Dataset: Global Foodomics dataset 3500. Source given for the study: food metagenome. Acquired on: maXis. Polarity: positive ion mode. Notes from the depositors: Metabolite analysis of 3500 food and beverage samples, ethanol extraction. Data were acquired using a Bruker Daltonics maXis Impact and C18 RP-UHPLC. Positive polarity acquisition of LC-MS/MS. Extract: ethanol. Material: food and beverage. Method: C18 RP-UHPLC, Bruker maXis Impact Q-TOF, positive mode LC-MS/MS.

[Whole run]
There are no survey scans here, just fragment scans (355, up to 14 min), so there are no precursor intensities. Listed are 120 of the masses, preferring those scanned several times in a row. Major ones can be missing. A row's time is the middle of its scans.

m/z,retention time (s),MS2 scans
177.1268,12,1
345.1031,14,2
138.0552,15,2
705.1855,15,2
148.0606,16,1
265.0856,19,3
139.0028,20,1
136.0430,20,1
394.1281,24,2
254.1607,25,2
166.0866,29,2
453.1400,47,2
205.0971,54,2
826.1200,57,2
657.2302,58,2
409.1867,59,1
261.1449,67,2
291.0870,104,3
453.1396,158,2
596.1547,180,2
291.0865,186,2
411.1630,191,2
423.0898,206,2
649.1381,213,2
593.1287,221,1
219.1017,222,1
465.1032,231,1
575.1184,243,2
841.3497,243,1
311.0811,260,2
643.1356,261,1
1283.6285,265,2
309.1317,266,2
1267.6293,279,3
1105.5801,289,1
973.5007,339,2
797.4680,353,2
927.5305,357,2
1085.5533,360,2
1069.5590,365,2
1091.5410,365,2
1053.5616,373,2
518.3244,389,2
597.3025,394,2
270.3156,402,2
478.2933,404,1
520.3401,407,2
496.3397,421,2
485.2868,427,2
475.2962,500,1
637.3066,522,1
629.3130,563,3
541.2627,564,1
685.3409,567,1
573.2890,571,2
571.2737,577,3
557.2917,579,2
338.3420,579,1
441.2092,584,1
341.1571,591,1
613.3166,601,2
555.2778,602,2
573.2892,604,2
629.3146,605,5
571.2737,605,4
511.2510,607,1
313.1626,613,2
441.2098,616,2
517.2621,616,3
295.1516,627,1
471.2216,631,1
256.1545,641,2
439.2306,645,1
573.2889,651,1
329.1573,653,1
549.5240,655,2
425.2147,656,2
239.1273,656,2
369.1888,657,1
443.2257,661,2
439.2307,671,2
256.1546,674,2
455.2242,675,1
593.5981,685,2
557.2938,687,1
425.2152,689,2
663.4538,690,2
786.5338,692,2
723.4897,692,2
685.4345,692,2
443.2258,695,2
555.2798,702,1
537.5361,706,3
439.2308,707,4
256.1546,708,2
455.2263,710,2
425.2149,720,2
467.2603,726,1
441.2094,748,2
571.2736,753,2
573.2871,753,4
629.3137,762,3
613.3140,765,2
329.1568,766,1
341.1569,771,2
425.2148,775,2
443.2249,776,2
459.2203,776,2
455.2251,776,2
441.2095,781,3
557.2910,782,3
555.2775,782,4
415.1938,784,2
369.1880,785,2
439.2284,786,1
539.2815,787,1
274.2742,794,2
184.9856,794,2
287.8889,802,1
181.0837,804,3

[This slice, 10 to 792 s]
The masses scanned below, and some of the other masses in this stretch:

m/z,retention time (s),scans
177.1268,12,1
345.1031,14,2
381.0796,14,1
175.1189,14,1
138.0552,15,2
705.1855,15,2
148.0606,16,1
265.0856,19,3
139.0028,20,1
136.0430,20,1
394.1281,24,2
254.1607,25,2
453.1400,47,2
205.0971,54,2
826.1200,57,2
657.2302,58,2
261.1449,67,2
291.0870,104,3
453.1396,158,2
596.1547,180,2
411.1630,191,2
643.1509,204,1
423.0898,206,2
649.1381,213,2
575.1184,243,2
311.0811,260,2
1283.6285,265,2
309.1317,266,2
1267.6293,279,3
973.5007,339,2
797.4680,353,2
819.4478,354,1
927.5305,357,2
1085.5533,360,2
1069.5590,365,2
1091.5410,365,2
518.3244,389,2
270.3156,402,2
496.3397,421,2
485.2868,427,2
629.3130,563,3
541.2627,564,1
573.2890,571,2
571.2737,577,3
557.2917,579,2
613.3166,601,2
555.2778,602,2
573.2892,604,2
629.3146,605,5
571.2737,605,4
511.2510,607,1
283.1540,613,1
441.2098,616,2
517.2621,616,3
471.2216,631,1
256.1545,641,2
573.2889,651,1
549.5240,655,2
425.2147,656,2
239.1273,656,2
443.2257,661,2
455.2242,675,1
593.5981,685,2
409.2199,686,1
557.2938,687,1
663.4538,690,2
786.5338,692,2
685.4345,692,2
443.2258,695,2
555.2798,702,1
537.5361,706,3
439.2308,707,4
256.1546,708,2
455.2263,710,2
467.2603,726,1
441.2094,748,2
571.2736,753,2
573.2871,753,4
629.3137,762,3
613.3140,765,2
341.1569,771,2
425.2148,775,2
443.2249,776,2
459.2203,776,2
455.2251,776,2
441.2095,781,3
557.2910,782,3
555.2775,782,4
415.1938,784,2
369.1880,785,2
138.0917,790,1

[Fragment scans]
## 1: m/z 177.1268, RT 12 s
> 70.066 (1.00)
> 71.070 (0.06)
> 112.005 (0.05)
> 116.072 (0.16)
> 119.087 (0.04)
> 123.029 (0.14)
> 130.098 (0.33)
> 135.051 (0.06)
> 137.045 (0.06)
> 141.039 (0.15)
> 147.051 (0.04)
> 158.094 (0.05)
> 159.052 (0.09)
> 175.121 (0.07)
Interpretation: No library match. No formula scored well.

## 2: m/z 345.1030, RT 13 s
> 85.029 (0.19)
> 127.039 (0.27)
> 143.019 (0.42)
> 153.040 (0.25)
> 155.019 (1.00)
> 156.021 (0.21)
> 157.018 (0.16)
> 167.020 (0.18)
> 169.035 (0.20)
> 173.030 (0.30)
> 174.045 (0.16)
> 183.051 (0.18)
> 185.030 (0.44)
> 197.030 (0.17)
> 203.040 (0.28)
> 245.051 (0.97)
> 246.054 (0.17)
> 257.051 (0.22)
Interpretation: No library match. No formula scored well. By mass alone: 127.039 C6H7O3+.

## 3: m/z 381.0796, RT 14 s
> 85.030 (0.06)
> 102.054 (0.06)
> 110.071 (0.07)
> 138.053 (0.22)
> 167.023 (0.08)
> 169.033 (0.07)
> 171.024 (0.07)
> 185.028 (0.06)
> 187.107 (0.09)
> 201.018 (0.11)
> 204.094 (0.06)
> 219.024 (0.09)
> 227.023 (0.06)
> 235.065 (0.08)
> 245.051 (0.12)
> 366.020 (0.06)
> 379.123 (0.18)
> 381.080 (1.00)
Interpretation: Ion formula probably C15H18NaO10+. This scan alone may not settle the call.

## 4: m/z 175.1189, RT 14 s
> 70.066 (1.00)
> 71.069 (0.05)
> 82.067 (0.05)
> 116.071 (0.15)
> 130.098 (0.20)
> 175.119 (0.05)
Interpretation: Likely Arginine, NC(N)=NCCCC(N)C(=O)O (C6H14N4O2, [M+H]+). Confidence 0.84.
Ranked candidates for C6H14N4O2 [M+H]+:
Arginine, NC(N)=NCCCC(N)C(=O)O, p=0.84
something else, p=0.16
Fragment ions:
70.066: C4H8N+ loss of C2H7N3O2
116.071: C5H10NO2+ loss of CH5N3
130.098: C5H12N3O+ loss of CH3NO
175.119: C6H15N4O2+ precursor

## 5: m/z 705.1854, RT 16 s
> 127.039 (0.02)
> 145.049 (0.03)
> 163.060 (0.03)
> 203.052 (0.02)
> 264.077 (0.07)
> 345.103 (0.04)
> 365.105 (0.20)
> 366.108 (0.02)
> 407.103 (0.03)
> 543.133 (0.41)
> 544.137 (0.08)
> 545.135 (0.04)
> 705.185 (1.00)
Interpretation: Ion formula probably C27H38NaO20+. Confidence 0.59.
Fragment ions:
127.039: C6H7O3+
145.049: C6H9O4+
163.060: C6H11O5+
264.077: C15H13NaO3+•
345.103: C11H21O12+
407.103: C12H23O15+
543.133: C21H28NaO15+ loss of C6H10O5
705.185: C27H38NaO20+ precursor

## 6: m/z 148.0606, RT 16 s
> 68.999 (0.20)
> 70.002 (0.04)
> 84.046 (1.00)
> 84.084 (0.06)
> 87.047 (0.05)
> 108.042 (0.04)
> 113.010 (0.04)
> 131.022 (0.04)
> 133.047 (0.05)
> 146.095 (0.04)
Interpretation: C5H10NO4+; most likely C5H9NO4 as [M+H]+. No structure assigned. This scan alone may not settle the call. Confidence 0.89.
Ranked candidates for C5H9NO4 [M+H]+:
glutamic acid, NC(CCC(=O)O)C(=O)O, p=0.48
4-Hydroxyglutamate semialdehyde, NC(CC(O)C=O)C(=O)O, p=0.06
something else, p=0.46
Fragment ions:
84.046: C4H6NO+ loss of CH2O2 + H2O

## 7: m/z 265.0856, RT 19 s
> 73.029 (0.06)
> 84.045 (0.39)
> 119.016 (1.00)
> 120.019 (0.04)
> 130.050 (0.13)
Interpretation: Likely Glutamyl-S-methylcysteine, CSCC(NC(=O)CCC(N)C(=O)O)C(=O)O (C9H16N2O5S, [M+H]+). Confidence 0.71.
Ranked candidates for C9H16N2O5S [M+H]+:
Glutamyl-S-methylcysteine, CSCC(NC(=O)CCC(N)C(=O)O)C(=O)O, p=0.71
something else, p=0.29
Fragment ions:
73.029: C3H5O2+ loss of C6H12N2O3S
84.045: C4H6NO+ loss of C5H11NO4S
119.016: C4H7O2S+ loss of C5H10N2O3
130.050: C5H8NO3+ loss of C4H9NO2S

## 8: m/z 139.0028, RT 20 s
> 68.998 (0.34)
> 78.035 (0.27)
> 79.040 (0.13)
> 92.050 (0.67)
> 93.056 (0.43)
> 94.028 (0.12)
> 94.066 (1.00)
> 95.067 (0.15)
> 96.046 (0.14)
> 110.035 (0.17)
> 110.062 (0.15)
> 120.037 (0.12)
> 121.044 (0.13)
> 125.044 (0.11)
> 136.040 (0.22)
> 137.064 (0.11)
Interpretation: Ion formula C6H3O4+; adduct and structure open. This scan alone may not settle the call. Much of the strong signal is not assigned to this ion.

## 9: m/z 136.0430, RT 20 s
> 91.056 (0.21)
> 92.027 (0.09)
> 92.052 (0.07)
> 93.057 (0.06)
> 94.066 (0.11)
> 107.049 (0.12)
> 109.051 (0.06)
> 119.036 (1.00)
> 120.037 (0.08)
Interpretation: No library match. No formula scored well.

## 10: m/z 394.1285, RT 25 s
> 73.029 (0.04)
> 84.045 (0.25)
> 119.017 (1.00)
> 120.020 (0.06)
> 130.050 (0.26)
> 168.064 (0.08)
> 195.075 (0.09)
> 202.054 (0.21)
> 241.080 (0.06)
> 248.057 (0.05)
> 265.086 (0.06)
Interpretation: Likely CSCC(NC(=O)CCC(NC(=O)CCC(N)C(=O)O)C(=O)O)C(=O)O (C14H23N3O8S, [M+H]+). Confidence 0.76. Likely class: Carboxylic acids and derivatives.
Ranked candidates for C14H23N3O8S [M+H]+:
CSCC(NC(=O)CCC(NC(=O)CCC(N)C(=O)O)C(=O)O)C(=O)O, p=0.76
something else, p=0.24
Fragment ions:
73.029: C3H5O2+
84.045: C4H6NO+
119.017: C4H7O2S+
130.050: C5H8NO3+
202.054: C8H12NO3S+ loss of C6H12N2O5
265.086: C9H17N2O5S+ loss of C5H7NO3

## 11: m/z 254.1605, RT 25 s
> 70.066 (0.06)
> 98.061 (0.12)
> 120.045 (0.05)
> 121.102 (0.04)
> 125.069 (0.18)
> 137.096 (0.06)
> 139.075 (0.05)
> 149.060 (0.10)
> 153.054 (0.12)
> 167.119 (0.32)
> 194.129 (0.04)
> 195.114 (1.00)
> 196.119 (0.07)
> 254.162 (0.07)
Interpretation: Tentatively Verpacamide A, NC(N)=NCCCC1NC(=O)C2CCCN2C1=O or a related isomer (C11H19N5O2, [M+H]+). Confidence 0.64.
Fragment ions:
70.066: C4H8N+ loss of C7H12N4O2
98.061: C5H8NO+ loss of C6H12N4O
120.045: C7H6NO+ loss of C4H14N4O
153.054: C6H7N3O2+•
167.119: C9H15N2O+ loss of C2H5N3O
194.129: C10H16N3O+ loss of CH4N2O
254.162: C11H20N5O2+ precursor

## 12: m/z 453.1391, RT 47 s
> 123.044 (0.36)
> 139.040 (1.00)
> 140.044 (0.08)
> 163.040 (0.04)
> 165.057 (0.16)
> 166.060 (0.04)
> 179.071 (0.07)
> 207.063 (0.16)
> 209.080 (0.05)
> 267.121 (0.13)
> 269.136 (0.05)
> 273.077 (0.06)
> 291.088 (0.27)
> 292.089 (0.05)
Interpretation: Tentatively Catechin 7-O-glucopyranoside, OCC1OC(Oc2cc(O)c3c(c2)OC(c2ccc(O)c(O)c2)C(O)C3)C(O)C(O)C1O or a related isomer (C21H24O11, [M+H]+). Confidence 0.52.
Ranked candidates for C21H24O11 [M+H]+:
Catechin 7-O-glucopyranoside, OCC1OC(Oc2cc(O)c3c(c2)OC(c2ccc(O)c(O)c2)C(O)C3)C(O)C(O)C1O, p=0.31
Catechin-5-O-glucoside, OCC1OC(Oc2cc(O)cc3c2CC(O)C(c2ccc(O)c(O)c2)O3)C(O)C(O)C1O, p=0.17
Catechin 4'-O-glucopyranoside, OCC1OC(Oc2ccc(C3Oc4cc(O)cc(O)c4CC3O)cc2O)C(O)C(O)C1O, p=0.07
Catechin 3'-glucoside, OCC1OC(Oc2cc(C3Oc4cc(O)cc(O)c4CC3O)ccc2O)C(O)C(O)C1O, p=0.05
something else, p=0.40
Fragment ions:
139.040: C7H7O3+
163.040: C9H7O3+
273.077: C15H13O5+ loss of C6H12O6
291.088: C15H15O6+ loss of C6H10O5

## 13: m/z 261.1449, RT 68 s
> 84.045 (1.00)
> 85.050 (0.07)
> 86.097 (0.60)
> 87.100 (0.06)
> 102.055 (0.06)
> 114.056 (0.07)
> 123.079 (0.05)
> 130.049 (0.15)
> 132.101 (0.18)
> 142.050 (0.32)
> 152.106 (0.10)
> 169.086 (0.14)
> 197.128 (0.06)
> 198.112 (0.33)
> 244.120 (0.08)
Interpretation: C11H21N2O5+; most likely C11H20N2O5 as [M+H]+. No structure assigned. This scan alone may not settle the call. Confidence 0.85.
Ranked candidates for C11H20N2O5 [M+H]+:
Glu-Leu, CC(C)CC(NC(=O)C(N)CCC(=O)O)C(=O)O, p=0.40
glutamylisoleucine, CCC(C)C(NC(=O)C(N)CCC(=O)O)C(=O)O, p=0.03
something else, p=0.57
Fragment ions:
84.045: C4H6NO+ loss of C7H15NO4
86.097: C5H12N+ loss of C6H9NO5
102.055: C4H8NO2+ loss of C7H13NO3
114.056: C5H8NO2+ loss of C6H13NO3
130.049: C5H8NO3+ loss of C6H13NO2
142.050: C6H8NO3+ loss of C5H13NO2
169.086: C9H13O3+ loss of C2H8N2O2

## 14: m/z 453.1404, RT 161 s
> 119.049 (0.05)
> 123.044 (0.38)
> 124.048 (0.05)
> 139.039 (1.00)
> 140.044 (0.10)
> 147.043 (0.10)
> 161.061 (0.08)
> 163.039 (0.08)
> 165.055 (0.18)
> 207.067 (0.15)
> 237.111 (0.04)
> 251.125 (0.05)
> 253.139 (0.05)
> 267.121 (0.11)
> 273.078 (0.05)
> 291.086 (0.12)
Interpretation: Tentatively Catechin 7-O-glucopyranoside, OCC1OC(Oc2cc(O)c3c(c2)OC(c2ccc(O)c(O)c2)C(O)C3)C(O)C(O)C1O or a related isomer (C21H24O11, [M+H]+). Confidence 0.52.
Ranked candidates for C21H24O11 [M+H]+:
Catechin 7-O-glucopyranoside, OCC1OC(Oc2cc(O)c3c(c2)OC(c2ccc(O)c(O)c2)C(O)C3)C(O)C(O)C1O, p=0.34
Catechin-5-O-glucoside, OCC1OC(Oc2cc(O)cc3c2CC(O)C(c2ccc(O)c(O)c2)O3)C(O)C(O)C1O, p=0.17
Catechin 4'-O-glucopyranoside, OCC1OC(Oc2ccc(C3Oc4cc(O)cc(O)c4CC3O)cc2O)C(O)C(O)C1O, p=0.07
Catechin 3'-glucoside, OCC1OC(Oc2cc(C3Oc4cc(O)cc(O)c4CC3O)ccc2O)C(O)C(O)C1O, p=0.05
something else, p=0.37
Fragment ions:
119.049: C8H7O+
139.039: C7H7O3+
161.061: C10H9O2+
163.039: C9H7O3+
165.055: C9H9O3+
291.086: C15H15O6+ loss of C6H10O5

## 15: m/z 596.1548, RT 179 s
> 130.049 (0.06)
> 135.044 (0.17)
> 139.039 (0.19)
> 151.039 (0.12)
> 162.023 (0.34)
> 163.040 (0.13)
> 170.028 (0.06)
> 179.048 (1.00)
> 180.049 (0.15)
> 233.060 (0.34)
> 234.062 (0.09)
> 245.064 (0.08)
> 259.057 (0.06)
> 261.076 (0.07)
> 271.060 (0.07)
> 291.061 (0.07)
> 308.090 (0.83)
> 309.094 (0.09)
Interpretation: Ion formula probably C25H30N3O12S+. This scan alone may not settle the call. Confidence 0.59.
Fragment ions:
139.039: C7H7O3+
151.039: C8H7O3+
162.023: C5H8NO3S+
163.040: C9H7O3+
170.028: C7H8NO2S+
245.064: C14H13O2S+
259.057: C9H11N2O7+
291.061: C13H11N2O6+
308.090: C15H16O7+•

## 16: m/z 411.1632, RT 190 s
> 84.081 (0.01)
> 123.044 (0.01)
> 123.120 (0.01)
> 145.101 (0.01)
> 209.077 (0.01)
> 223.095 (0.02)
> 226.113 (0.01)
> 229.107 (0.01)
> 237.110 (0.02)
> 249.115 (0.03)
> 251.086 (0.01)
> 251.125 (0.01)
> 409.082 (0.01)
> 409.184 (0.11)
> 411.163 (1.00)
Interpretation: Ion formula C18H28NaO9+; adduct and structure open. This scan alone may not settle the call.

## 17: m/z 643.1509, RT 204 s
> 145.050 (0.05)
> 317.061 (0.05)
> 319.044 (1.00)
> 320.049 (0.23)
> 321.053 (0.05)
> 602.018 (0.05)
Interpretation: Ion formula C27H31O18+; adduct and structure open.

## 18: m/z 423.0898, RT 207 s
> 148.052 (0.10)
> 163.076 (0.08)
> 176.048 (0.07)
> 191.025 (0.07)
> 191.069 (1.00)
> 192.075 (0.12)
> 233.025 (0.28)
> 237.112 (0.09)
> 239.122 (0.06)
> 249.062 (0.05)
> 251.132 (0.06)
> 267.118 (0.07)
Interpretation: C17H20NaO11+; most likely C17H20O11 as [M+Na]+. No structure assigned. This scan alone may not settle the call. Confidence 0.86.
Ranked candidates for C17H20O11 [M+Na]+:
COc1cc(C=CC(=O)OC(C(=O)O)C(O)C(OC)C(O)C(=O)O)ccc1O, p=0.11
something else, p=0.89
Fragment ions:
163.076: C10H11O2+
191.069: C9H12NaO3+
249.062: C9H13O8+ loss of C8H7NaO3

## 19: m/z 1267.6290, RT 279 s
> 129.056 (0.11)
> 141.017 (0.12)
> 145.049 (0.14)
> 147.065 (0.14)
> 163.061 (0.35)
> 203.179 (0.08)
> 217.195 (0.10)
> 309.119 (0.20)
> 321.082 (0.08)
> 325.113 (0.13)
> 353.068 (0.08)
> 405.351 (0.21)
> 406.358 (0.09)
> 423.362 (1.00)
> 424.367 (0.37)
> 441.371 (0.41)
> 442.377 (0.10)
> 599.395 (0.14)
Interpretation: Tentatively CC1OC(OC2C(OC3C(OC4CCC5(C)C(CCC6(C)C5CC=C5C7CC(C)(C)CC(OC8OC(CO)C(O)C(O)C8OC8OC(CO)C(O)C(O)C8O)C7(C)CCC56C)C4(C)CO)OC(C(=O)O)C(O)C3O)OC(CO)C(O)C2O)C(O)C(O)C1O or a related isomer (C60H98O28, [M+H]+). Confidence 0.51. Likely class: Prenol lipids.
Fragment ions:
129.056: C6H9O3+
145.049: C6H9O4+
147.065: C6H11O4+
163.061: C6H11O5+
217.195: C16H25+
309.119: C12H21O9+
321.082: C12H17O10+
423.362: C30H47O+

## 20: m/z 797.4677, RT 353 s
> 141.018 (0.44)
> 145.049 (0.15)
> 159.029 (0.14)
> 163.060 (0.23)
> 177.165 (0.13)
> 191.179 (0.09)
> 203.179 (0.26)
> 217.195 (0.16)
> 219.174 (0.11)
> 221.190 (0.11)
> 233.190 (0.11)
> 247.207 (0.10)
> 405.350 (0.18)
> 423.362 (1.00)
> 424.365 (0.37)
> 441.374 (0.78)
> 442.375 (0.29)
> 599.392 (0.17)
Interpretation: Tentatively Soyasaponin III, CC1(C)CC(O)C2(C)CCC3(C)C(=CCC4C5(C)CCC(OC6OC(C(=O)O)C(O)C(O)C6OC6OC(CO)C(O)C(O)C6O)C(C)(CO)C5CCC43C)C2C1 or a related isomer (C42H68O14, [M+H]+). Confidence 0.69.
Fragment ions:
141.018: C6H5O4+
145.049: C6H9O4+
159.029: C6H7O5+
163.060: C6H11O5+
177.165: C13H21+
191.179: C14H23+
203.179: C15H23+
221.190: C15H25O+
233.190: C16H25O+
423.362: C30H47O+
441.374: C30H49O2+

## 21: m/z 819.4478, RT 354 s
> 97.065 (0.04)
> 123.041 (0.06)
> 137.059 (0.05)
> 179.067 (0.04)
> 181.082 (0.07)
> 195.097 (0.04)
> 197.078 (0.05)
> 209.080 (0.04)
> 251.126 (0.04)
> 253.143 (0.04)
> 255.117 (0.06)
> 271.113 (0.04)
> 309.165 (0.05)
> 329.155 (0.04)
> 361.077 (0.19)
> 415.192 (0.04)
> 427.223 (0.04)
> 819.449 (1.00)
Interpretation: Comes out with scan 20, and together they fit one molecule, C42H68O14, as [M+H]+ there and [M+Na]+ here. Without that clue: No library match. No formula scored well. By mass alone: 97.065 C6H9O+.

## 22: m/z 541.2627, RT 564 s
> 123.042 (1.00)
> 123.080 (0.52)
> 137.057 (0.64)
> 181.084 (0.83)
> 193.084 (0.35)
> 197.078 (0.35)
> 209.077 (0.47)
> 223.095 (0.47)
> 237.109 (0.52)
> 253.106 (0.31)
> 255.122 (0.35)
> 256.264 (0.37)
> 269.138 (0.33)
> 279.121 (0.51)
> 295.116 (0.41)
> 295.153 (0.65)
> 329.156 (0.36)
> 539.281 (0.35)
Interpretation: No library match. No formula scored well.

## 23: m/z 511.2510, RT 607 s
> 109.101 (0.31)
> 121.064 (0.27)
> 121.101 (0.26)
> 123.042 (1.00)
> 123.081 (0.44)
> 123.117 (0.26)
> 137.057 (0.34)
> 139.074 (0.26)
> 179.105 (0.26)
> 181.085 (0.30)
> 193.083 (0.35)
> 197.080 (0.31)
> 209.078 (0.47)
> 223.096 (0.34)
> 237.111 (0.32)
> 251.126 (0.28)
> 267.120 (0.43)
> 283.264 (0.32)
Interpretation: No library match. No formula scored well. By mass alone: 123.117 C9H15+, 109.101 C8H13+.

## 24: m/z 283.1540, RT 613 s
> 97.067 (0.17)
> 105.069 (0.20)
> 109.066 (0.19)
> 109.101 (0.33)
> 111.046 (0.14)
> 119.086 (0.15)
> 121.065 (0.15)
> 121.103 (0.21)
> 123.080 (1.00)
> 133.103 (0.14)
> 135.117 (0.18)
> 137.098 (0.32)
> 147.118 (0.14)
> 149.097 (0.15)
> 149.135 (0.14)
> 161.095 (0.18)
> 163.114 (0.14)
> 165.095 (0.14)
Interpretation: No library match. No formula scored well. By mass alone: 147.118 C11H15+, 135.117 C10H15+, 121.065 C8H9O+, 119.086 C9H11+, 109.101 C8H13+, 109.066 C7H9O+.

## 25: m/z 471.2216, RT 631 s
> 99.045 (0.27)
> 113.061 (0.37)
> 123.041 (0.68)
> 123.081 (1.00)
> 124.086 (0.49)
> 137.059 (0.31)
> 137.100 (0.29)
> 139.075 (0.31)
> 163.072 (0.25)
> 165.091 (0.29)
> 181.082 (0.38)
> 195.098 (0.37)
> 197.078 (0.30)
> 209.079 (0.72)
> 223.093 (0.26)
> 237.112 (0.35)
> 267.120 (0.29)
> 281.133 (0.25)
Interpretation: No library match. No formula scored well. By mass alone: 113.061 C6H9O2+, 99.045 C5H7O2+.

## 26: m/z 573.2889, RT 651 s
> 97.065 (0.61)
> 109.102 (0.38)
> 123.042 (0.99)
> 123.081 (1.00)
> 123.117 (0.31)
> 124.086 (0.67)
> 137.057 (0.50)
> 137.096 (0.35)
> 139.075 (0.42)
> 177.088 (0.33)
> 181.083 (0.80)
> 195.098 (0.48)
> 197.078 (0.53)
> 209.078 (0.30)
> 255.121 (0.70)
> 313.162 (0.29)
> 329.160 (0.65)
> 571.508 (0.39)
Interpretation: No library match. No formula scored well. By mass alone: 137.096 C9H13O+, 123.117 C9H15+, 109.102 C8H13+, 97.065 C6H9O+.

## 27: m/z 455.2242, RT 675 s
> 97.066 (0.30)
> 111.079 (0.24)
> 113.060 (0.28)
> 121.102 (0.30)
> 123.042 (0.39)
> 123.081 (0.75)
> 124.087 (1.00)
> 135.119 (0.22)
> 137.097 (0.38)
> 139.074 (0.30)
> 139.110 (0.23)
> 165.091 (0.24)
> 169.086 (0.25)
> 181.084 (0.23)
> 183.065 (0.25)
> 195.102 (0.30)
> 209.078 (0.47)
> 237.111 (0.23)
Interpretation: Ion formula probably C21H36NaO9+. This scan alone may not settle the call. Confidence 0.66.
Fragment ions:
97.066: C6H9O+
113.060: C6H9O2+
121.102: C9H13+
137.097: C9H13O+
139.074: C6H12NaO2+
139.110: C7H16NaO+
165.091: C10H13O2+
169.086: C9H13O3+

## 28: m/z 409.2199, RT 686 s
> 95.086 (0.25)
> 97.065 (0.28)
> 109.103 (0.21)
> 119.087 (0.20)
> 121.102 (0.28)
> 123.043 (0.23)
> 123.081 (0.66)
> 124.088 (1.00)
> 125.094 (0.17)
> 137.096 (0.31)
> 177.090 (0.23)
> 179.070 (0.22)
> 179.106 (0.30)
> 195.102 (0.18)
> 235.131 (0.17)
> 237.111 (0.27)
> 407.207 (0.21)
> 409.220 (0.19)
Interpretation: Ion formula probably C20H34NaO7+. The call may need more than this one scan. Confidence 0.64.
Fragment ions:
95.086: C7H11+
97.065: C6H9O+
119.087: C9H11+
121.102: C9H13+
125.094: C6H14NaO+
137.096: C9H13O+
179.106: C9H16NaO2+
235.131: C12H20NaO3+ loss of C8H14O4
409.220: C20H34NaO7+ precursor

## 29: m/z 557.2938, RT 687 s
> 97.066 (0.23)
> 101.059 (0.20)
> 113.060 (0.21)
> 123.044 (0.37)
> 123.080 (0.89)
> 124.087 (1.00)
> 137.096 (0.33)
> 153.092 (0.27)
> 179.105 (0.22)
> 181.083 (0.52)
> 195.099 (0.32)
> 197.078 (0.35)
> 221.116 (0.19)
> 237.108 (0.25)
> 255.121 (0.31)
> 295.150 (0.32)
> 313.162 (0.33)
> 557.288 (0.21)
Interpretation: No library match. No formula scored well. By mass alone: 153.092 C9H13O2+, 113.060 C6H9O2+.

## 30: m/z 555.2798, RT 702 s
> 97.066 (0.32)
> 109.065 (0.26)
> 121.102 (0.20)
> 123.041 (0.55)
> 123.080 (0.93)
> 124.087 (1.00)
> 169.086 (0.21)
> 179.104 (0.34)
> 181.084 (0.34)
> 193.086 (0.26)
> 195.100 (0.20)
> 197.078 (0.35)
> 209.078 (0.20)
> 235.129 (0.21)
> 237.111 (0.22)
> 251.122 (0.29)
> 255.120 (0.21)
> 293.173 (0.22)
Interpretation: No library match. No formula scored well. By mass alone: 121.102 C9H13+, 109.065 C7H9O+.

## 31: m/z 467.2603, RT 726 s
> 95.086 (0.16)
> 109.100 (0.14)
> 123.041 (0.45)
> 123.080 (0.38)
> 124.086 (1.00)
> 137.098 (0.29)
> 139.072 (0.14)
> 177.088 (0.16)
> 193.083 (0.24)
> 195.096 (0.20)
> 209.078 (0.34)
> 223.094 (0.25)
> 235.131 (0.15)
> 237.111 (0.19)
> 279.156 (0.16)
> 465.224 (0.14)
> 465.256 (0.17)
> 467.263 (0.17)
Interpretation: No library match. No formula scored well. By mass alone: 95.086 C7H11+.

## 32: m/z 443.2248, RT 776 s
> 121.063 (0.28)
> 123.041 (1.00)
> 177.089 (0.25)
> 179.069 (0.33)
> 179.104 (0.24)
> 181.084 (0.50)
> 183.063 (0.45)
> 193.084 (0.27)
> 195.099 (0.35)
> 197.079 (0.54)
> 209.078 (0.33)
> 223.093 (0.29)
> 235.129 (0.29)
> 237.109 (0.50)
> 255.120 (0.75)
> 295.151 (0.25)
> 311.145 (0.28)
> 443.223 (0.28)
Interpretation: Ion formula probably C20H36NaO9+. This scan alone may not settle the call. Confidence 0.71.
Fragment ions:
121.063: C6H10NaO+
177.089: C9H14NaO2+
179.104: C9H16NaO2+
193.084: C9H14NaO3+
443.223: C20H36NaO9+ precursor

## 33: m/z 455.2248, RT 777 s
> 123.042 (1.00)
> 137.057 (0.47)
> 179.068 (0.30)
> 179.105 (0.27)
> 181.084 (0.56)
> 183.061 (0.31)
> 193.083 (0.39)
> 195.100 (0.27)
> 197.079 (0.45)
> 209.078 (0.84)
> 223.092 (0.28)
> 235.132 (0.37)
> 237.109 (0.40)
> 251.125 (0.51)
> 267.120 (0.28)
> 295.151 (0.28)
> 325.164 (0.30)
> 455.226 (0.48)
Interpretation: C21H36NaO9+; most likely C21H36O9 as [M+Na]+. No structure assigned. This scan alone may not settle the call. Confidence 0.80.
Fragment ions:
179.105: C9H16NaO2+
235.132: C12H20NaO3+
325.164: C15H26NaO6+ loss of C6H10O3
455.226: C21H36NaO9+ precursor

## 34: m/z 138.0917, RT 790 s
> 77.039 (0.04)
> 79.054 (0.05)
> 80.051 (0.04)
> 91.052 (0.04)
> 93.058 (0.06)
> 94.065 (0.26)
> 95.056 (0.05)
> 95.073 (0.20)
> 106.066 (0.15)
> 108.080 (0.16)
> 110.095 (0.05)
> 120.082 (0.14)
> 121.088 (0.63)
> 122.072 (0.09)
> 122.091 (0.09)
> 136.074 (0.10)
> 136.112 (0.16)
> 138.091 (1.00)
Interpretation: Ion formula probably C8H12NO+. The call may need more than this one scan. Confidence 0.77.
Fragment ions:
77.039: C6H5+ loss of C2H7NO
79.054: C6H7+ loss of C2H5NO
94.065: C6H8N+ loss of C2H4O
106.066: C7H8N+ loss of CH4O
108.080: C7H10N+ loss of CH2O
120.082: C8H10N+ loss of H2O
121.088: C8H11N+•
138.091: C8H12NO+ precursor

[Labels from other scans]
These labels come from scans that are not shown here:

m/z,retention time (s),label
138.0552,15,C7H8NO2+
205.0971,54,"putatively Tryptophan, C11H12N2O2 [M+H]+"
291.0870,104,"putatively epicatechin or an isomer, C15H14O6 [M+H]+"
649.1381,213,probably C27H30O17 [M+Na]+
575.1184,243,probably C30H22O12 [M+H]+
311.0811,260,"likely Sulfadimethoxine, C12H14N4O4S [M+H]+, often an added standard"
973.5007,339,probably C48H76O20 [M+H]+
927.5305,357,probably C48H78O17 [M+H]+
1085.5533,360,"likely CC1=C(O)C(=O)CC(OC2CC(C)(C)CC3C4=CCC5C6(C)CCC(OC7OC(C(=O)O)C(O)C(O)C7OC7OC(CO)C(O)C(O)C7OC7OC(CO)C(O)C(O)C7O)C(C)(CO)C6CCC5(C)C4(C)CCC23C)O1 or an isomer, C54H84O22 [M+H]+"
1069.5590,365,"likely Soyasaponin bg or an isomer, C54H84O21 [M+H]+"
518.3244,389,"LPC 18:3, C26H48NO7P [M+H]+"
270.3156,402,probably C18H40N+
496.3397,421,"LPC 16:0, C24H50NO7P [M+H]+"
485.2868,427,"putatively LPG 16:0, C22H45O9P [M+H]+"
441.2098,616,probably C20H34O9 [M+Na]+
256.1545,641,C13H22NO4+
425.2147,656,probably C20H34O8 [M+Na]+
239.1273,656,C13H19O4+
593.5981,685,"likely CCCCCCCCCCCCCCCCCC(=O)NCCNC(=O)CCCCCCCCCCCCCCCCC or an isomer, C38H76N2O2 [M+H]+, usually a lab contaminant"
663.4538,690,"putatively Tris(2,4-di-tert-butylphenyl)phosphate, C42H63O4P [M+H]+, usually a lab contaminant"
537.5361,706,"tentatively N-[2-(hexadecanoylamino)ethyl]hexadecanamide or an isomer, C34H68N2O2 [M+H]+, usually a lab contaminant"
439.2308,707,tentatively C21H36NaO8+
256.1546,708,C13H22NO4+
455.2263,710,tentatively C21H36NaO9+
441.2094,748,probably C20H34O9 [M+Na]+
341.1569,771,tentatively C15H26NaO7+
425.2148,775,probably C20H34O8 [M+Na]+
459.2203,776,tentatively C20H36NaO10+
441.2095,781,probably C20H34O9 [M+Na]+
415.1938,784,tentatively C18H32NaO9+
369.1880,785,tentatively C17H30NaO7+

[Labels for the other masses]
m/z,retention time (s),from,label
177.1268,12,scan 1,unknown
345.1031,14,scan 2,unknown
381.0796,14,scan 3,tentatively C15H18NaO10+
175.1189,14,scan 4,"likely Arginine, C6H14N4O2 [M+H]+"
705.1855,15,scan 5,tentatively C27H38NaO20+
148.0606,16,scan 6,probably C5H9NO4 [M+H]+
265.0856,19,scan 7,"likely Glutamyl-S-methylcysteine, C9H16N2O5S [M+H]+"
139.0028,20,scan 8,probably C6H3O4+ (the spectrum may be mixed)
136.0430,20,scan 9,unknown
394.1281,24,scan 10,"likely CSCC(NC(=O)CCC(NC(=O)CCC(N)C(=O)O)C(=O)O)C(=O)O, C14H23N3O8S [M+H]+"
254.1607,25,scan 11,"tentatively Verpacamide A or an isomer, C11H19N5O2 [M+H]+"
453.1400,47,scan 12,"tentatively Catechin 7-O-glucopyranoside or an isomer, C21H24O11 [M+H]+"
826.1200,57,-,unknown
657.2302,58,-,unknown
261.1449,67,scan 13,probably C11H20N2O5 [M+H]+
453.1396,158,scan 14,"tentatively Catechin 7-O-glucopyranoside or an isomer, C21H24O11 [M+H]+"
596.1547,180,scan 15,tentatively C25H30N3O12S+
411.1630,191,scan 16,probably C18H28NaO9+
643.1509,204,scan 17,probably C27H31O18+
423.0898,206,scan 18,probably C17H20O11 [M+Na]+
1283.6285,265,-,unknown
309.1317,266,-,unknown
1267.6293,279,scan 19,"tentatively CC1OC(OC2C(OC3C(OC4CCC5(C)C(CCC6(C)C5CC=C5C7CC(C)(C)CC(OC8OC(CO)C(O)C(O)C8OC8OC(CO)C(O)C(O)C8O)C7(C)CCC56C)C4(C)CO)OC(C(=O)O)C(O)C3O)OC(CO)C(O)C2O)C(O)C(O)C1O or an isomer, C60H98O28 [M+H]+"
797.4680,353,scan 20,"tentatively Soyasaponin III or an isomer, C42H68O14 [M+H]+"
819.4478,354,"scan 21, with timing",probably [M+Na]+ of the molecule that gives 797.4680 (tentatively Soyasaponin III or an isomer)
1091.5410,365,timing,probably [M+Na]+ of the molecule that gives 1069.5590 (likely Soyasaponin bg or an isomer)
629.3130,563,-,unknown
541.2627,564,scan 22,unknown
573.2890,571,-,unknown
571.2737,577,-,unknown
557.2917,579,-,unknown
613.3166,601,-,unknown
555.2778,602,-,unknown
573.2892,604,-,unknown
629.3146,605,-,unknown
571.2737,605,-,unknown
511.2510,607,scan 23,unknown
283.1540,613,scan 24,unknown
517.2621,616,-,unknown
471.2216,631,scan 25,unknown
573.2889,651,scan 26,unknown
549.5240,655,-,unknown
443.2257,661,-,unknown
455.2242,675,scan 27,tentatively C21H36NaO9+
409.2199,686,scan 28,tentatively C20H34NaO7+
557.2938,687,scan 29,unknown
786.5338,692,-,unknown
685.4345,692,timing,"probably [M+Na]+ of the molecule that gives 663.4538 (putatively Tris(2,4-di-tert-butylphenyl)phosphate), usually a lab contaminant"
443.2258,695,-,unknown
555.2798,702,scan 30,unknown
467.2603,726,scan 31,unknown
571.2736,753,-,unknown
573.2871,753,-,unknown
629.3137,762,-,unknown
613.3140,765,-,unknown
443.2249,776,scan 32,tentatively C20H36NaO9+
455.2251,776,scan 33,probably C21H36O9 [M+Na]+
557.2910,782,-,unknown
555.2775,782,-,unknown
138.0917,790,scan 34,tentatively C8H12NO+

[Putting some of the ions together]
- At 353 s, 2 masses probably come from one molecule, tentatively Soyasaponin III or an isomer (C42H68O14): 797.4680 [M+H]+ and 819.4478 [M+Na]+.
- At 365 s, 2 masses probably come from one molecule, likely Soyasaponin bg or an isomer (C54H84O21): 1069.5590 [M+H]+ and 1091.5410 [M+Na]+.
- At 690 s, 2 masses probably come from one molecule, putatively Tris(2,4-di-tert-butylphenyl)phosphate (C42H63O4P), usually a lab contaminant: 663.4538 [M+H]+ and 685.4345 [M+Na]+.